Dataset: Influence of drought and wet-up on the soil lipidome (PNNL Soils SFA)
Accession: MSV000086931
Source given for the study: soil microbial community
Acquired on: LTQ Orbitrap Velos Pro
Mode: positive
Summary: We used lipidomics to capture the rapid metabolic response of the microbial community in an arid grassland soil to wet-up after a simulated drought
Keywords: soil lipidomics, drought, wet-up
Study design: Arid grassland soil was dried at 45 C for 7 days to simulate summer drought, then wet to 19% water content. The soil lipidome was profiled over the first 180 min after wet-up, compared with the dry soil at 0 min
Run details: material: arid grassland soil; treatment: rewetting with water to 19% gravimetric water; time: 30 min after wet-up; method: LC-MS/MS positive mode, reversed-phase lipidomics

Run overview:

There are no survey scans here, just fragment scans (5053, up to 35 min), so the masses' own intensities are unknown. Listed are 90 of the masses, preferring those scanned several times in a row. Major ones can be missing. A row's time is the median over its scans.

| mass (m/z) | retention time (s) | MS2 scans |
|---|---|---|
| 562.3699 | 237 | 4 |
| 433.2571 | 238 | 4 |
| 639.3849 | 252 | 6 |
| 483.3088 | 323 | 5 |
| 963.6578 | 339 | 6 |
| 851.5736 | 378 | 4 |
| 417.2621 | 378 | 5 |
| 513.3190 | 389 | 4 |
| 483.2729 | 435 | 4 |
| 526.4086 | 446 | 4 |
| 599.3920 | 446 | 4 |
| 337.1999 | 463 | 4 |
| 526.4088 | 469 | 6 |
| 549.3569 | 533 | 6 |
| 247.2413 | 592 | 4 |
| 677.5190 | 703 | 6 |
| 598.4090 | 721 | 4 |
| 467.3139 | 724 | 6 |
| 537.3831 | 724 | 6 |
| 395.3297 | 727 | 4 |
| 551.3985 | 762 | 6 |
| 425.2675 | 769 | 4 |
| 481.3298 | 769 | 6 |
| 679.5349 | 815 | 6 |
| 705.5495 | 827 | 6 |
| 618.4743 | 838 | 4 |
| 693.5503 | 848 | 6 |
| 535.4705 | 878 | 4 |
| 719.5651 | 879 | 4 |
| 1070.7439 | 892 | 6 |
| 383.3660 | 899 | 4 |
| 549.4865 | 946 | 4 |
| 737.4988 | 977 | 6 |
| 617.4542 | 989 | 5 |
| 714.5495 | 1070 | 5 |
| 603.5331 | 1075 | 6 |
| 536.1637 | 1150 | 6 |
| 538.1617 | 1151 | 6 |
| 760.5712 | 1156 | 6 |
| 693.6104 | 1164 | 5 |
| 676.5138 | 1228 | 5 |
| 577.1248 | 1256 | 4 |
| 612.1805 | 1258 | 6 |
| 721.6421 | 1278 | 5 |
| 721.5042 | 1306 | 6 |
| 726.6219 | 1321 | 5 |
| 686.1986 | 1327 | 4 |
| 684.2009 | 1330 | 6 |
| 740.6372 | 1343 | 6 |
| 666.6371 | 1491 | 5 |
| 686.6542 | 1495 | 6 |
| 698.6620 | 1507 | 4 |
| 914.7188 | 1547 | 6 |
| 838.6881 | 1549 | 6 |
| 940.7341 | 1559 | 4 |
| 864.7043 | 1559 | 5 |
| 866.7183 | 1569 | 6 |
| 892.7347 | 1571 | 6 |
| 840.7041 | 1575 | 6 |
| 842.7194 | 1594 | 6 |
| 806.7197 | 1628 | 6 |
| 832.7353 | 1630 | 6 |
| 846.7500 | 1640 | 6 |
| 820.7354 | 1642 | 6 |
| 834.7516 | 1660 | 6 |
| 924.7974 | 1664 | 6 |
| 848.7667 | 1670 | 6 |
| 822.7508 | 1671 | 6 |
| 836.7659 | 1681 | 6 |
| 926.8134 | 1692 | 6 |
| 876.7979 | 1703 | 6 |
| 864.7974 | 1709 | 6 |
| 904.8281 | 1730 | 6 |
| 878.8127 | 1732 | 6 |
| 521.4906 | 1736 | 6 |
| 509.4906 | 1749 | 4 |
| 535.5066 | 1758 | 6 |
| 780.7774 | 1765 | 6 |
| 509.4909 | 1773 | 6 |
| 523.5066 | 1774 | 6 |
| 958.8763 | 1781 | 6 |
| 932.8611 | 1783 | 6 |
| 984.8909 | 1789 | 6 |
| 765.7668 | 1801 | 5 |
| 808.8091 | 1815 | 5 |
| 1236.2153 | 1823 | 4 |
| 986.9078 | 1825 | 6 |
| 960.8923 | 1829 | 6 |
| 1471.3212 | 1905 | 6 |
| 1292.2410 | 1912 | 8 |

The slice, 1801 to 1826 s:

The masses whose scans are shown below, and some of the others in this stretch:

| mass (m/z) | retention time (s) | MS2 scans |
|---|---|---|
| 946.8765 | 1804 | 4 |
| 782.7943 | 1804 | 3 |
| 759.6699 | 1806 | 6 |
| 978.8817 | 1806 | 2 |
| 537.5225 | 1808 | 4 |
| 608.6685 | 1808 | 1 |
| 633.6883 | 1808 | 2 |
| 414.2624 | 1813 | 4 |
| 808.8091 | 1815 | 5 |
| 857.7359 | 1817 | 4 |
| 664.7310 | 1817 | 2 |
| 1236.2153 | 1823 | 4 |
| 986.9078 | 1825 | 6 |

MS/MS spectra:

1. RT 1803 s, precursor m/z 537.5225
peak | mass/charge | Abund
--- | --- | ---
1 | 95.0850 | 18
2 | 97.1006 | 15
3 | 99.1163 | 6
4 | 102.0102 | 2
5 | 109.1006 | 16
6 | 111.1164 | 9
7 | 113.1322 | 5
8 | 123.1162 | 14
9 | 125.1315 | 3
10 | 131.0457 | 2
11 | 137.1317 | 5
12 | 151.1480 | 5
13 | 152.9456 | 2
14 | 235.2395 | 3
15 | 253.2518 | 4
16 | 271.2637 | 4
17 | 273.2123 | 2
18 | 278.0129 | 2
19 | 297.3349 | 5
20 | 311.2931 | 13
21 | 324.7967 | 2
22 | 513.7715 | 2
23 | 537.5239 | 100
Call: Candidate ion formulas, none certain: C35H69O3+, score 0.84. The first would be C35H68O3 as [M+H]+. Under C35H69O3+: assigned product ions: 311.2931 C20H39O2+, 253.2518 C17H33O+, 151.1480 C11H19+, 137.1317 C10H17+, 125.1315 C9H17+, 123.1162 C9H15+, 113.1322 C8H17+, 111.1164 C8H15+, 109.1006 C8H13+, 99.1163 C7H15+, 97.1006 C7H13+, 95.0850 C7H11+.

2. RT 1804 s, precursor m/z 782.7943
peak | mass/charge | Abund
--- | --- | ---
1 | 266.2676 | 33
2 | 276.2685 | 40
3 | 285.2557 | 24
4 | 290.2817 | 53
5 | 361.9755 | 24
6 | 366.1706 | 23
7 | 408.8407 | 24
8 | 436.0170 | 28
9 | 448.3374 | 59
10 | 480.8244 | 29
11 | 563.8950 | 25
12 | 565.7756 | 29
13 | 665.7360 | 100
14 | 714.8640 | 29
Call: Ion formula probably C50H104NO4+. This ion alone may not settle the call.

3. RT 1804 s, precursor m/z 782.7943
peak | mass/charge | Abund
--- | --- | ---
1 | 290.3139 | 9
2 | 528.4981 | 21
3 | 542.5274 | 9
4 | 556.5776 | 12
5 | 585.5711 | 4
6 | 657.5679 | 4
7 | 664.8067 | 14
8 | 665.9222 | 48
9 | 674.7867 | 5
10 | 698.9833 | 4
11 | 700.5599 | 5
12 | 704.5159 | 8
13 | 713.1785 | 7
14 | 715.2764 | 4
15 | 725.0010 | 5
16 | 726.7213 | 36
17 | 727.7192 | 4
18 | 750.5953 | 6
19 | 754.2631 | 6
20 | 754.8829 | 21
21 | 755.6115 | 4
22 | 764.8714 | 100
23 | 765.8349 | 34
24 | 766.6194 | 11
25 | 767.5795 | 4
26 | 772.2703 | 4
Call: Ion formula probably C50H104NO4+. This ion alone may not settle the call.

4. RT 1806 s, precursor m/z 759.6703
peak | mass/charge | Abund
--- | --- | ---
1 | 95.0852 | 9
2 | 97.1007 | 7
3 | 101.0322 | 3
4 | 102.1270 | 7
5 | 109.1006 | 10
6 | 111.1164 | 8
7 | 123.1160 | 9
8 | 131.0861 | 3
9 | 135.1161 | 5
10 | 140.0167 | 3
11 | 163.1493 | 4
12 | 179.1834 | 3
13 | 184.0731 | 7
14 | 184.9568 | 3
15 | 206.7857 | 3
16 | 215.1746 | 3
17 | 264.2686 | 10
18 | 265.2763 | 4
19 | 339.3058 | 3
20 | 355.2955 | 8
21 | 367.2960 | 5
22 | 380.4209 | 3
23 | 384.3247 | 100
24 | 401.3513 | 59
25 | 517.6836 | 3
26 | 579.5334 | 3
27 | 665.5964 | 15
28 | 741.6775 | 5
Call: Candidate ion formulas, none certain: C44H92N2O5P+, score 0.10. Small ions: 123.1160 C9H15+, 111.1164 C8H15+, 109.1006 C8H13+, 102.1270 C6H16N+, 97.1007 C7H13+, 95.0852 C7H11+.

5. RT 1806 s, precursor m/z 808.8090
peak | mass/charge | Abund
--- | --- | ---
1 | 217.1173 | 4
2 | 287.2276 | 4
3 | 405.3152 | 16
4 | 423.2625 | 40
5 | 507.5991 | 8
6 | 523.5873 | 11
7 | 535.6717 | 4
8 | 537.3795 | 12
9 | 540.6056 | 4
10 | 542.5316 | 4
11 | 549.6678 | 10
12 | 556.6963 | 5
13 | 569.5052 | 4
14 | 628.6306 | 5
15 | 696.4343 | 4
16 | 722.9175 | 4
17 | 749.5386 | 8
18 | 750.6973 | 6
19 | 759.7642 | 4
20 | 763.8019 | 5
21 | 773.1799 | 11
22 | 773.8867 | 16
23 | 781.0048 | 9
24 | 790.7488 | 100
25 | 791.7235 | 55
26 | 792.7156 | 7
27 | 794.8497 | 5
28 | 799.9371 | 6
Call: Ion formula probably C52H106NO4+. A better scan would help confirm this.

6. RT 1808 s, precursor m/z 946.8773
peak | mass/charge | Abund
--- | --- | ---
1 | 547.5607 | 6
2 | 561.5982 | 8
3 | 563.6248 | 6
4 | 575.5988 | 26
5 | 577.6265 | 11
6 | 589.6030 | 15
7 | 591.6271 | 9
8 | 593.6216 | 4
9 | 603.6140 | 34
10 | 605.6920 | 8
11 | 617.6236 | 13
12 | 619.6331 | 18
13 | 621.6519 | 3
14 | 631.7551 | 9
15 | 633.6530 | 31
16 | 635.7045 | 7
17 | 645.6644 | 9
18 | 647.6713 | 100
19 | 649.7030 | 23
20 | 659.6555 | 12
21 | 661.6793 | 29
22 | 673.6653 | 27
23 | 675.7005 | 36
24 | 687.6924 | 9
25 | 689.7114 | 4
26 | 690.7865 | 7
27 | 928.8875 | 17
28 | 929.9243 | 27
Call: Ion formula probably C60H116NO6+.

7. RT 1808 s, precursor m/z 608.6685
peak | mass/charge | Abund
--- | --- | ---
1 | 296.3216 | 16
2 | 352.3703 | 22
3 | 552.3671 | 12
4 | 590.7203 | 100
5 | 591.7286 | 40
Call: Ion formula probably C41H86NO+. A better scan would help confirm this.

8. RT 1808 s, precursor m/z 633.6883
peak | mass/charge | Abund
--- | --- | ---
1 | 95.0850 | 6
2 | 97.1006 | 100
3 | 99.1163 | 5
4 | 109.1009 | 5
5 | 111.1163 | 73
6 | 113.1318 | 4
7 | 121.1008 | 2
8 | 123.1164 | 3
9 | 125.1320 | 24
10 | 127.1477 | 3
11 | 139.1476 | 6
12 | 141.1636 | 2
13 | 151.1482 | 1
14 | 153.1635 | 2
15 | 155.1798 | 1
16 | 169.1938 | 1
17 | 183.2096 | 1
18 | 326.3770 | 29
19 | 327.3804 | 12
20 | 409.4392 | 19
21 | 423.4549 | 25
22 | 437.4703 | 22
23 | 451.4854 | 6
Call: Ion C44H89O+, likely [M+H]+ of C44H88O; structure open.
Chance of each structure for C44H88O [M+H]+: 2-dotetracontyloxirane, CCCCCCCCCCCCCCCCCCCCCCCCCCCCCCCCCCCCCCCCCCC1CO1, p=0.04; tetratetracontan-22-one, CCCCCCCCCCCCCCCCCCCCCCC(=O)CCCCCCCCCCCCCCCCCCCCC, p=0.04; not listed, p=0.92
Assigned peaks: m/z 95.0850 C7H11+; m/z 97.1006 C7H13+; m/z 99.1163 C7H15+; m/z 109.1009 C8H13+; m/z 111.1163 C8H15+; m/z 125.1320 C9H17+; m/z 139.1476 C10H19+; m/z 409.4392 C28H57O+; m/z 423.4549 C29H59O+; m/z 437.4703 C30H61O+ (loss of C14H28); m/z 451.4854 C31H63O+ (loss of C13H26)

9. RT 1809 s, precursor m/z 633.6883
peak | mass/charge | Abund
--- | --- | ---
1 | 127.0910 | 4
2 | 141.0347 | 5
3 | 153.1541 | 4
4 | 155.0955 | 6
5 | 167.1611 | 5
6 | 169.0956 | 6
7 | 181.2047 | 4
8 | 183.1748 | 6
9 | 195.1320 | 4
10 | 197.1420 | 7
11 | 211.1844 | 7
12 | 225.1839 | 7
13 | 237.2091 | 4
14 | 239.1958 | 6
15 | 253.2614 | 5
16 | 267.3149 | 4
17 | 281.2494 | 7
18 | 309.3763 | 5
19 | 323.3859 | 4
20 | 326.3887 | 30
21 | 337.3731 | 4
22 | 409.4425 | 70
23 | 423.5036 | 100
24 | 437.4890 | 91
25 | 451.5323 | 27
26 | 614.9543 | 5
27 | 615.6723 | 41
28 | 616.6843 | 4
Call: Ion formula probably C44H89O+. A better scan would help confirm this.

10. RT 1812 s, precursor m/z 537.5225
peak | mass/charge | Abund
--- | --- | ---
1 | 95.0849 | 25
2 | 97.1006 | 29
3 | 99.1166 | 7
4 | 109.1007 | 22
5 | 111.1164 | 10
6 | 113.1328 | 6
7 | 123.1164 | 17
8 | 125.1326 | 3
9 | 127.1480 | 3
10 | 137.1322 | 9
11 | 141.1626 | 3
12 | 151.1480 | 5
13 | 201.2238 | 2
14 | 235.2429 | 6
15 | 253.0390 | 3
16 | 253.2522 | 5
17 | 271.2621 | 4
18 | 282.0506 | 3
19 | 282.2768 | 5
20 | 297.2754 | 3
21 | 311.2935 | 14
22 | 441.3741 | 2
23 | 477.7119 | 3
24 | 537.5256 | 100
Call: Candidate ion formulas, none certain: C35H69O3+, score 0.82. The first would be C35H68O3 as [M+H]+. Under C35H69O3+: assigned ions: 311.2935 C20H39O2+, 271.2621 C17H35O2+, 253.2522 C17H33O+, 151.1480 C11H19+, 141.1626 C10H21+, 137.1322 C10H17+, 127.1480 C9H19+, 125.1326 C9H17+, 123.1164 C9H15+, 113.1328 C8H17+, 111.1164 C8H15+, 109.1007 C8H13+, 99.1166 C7H15+, 97.1006 C7H13+, 95.0849 C7H11+.

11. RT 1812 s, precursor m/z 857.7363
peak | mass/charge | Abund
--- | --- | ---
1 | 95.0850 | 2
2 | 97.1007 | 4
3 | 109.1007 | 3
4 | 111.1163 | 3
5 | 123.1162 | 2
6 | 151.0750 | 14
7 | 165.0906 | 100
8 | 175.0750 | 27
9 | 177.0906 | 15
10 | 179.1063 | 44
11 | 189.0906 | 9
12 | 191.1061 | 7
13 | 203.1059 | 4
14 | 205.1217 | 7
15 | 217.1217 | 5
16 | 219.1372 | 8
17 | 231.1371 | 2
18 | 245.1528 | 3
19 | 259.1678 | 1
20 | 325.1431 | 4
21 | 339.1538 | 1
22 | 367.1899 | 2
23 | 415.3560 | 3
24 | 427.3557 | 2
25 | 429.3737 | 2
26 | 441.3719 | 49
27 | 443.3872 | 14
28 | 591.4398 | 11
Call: Small ions: 165.0906 C10H13O2+, 151.0750 C9H11O2+.

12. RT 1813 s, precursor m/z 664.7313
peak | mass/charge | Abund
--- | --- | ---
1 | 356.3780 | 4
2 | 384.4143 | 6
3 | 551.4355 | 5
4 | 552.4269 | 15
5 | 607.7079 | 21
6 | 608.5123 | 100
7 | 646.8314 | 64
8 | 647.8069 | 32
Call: Reads as inorganic or metal-containing ion.

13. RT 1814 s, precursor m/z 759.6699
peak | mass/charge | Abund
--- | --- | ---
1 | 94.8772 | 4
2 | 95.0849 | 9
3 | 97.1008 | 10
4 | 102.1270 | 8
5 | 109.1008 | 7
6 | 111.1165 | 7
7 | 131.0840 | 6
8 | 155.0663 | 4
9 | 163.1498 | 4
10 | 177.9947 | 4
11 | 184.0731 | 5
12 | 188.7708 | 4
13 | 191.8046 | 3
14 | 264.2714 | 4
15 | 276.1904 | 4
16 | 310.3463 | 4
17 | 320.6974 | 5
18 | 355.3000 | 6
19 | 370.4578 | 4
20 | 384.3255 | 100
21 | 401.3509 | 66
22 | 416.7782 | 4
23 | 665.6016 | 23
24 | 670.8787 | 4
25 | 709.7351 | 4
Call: Small ions: 111.1165 C8H15+, 109.1008 C8H13+, 102.1270 C6H16N+, 97.1008 C7H13+, 95.0849 C7H11+.

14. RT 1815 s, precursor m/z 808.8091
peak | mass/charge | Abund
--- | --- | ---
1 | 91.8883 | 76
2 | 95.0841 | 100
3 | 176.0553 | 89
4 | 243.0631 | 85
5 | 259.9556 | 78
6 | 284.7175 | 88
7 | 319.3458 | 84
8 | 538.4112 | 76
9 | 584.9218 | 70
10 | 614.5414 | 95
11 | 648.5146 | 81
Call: Ion formula probably C52H106NO4+. A better scan would help confirm this.

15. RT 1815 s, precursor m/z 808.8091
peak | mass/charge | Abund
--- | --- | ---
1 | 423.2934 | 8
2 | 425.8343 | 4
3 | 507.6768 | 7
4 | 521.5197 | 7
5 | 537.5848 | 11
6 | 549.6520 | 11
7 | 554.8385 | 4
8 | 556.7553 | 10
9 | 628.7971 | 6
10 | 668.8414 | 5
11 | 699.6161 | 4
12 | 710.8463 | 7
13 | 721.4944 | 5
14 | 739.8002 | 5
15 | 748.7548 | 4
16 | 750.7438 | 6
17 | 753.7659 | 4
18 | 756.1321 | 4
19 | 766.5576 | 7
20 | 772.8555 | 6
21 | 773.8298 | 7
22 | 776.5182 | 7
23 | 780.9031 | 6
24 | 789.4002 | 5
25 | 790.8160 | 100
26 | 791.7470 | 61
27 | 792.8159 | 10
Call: Ion formula probably C52H106NO4+. A better scan would help confirm this.

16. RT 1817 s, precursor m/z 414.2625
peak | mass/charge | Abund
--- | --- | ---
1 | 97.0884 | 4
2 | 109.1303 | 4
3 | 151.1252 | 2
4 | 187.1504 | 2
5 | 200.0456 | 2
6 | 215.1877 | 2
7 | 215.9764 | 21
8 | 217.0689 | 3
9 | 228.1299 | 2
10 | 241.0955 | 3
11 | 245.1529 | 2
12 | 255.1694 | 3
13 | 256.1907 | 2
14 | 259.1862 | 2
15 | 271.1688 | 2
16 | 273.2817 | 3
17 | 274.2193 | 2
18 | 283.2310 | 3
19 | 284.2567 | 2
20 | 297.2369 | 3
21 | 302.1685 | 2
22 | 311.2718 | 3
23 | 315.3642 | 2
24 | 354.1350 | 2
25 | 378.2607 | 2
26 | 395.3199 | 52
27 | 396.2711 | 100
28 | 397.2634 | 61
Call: Ion formula C25H36NO4+; adduct and structure open. A better scan would help confirm this.

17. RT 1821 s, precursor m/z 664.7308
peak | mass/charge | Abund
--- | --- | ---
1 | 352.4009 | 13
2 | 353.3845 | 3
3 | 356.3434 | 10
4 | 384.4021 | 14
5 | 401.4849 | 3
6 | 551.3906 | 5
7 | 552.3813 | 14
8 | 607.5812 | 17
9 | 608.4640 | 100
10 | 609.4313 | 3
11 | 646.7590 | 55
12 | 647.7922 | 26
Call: Reads as inorganic or metal-containing ion. A better scan would help confirm this.

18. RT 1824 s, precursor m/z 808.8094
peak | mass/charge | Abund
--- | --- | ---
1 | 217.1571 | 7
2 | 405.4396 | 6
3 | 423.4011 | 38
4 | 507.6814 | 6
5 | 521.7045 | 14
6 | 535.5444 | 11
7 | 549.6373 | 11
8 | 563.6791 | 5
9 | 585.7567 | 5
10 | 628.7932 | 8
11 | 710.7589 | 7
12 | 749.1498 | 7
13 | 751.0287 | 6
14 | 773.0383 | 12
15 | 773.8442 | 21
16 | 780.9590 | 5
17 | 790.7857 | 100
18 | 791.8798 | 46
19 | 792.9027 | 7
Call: Ion formula probably C52H106NO4+. A better scan would help confirm this.

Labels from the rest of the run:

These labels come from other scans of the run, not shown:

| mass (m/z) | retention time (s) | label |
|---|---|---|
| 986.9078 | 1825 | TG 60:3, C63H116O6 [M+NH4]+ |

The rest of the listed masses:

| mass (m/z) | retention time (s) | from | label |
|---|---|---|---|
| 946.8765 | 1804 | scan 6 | tentatively C60H116NO6+ |
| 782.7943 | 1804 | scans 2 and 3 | tentatively C50H104NO4+ |
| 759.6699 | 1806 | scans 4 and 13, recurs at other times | unlabelled (perhaps background, or a peak's tail) |
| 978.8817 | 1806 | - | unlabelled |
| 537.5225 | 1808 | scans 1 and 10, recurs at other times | unlabelled (perhaps background, or a peak's tail) |
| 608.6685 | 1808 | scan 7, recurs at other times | tentatively C41H86NO+ (perhaps background, or a peak's tail) |
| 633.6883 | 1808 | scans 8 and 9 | probably C44H88O [M+H]+ |
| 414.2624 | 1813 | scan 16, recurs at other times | probably C25H36NO4+ (perhaps background, or a peak's tail) |
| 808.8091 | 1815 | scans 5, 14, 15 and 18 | tentatively C52H106NO4+ |
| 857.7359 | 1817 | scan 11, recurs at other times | unlabelled (perhaps background, or a peak's tail) |
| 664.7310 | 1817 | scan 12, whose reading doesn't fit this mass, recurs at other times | unlabelled (perhaps background, or a peak's tail) |
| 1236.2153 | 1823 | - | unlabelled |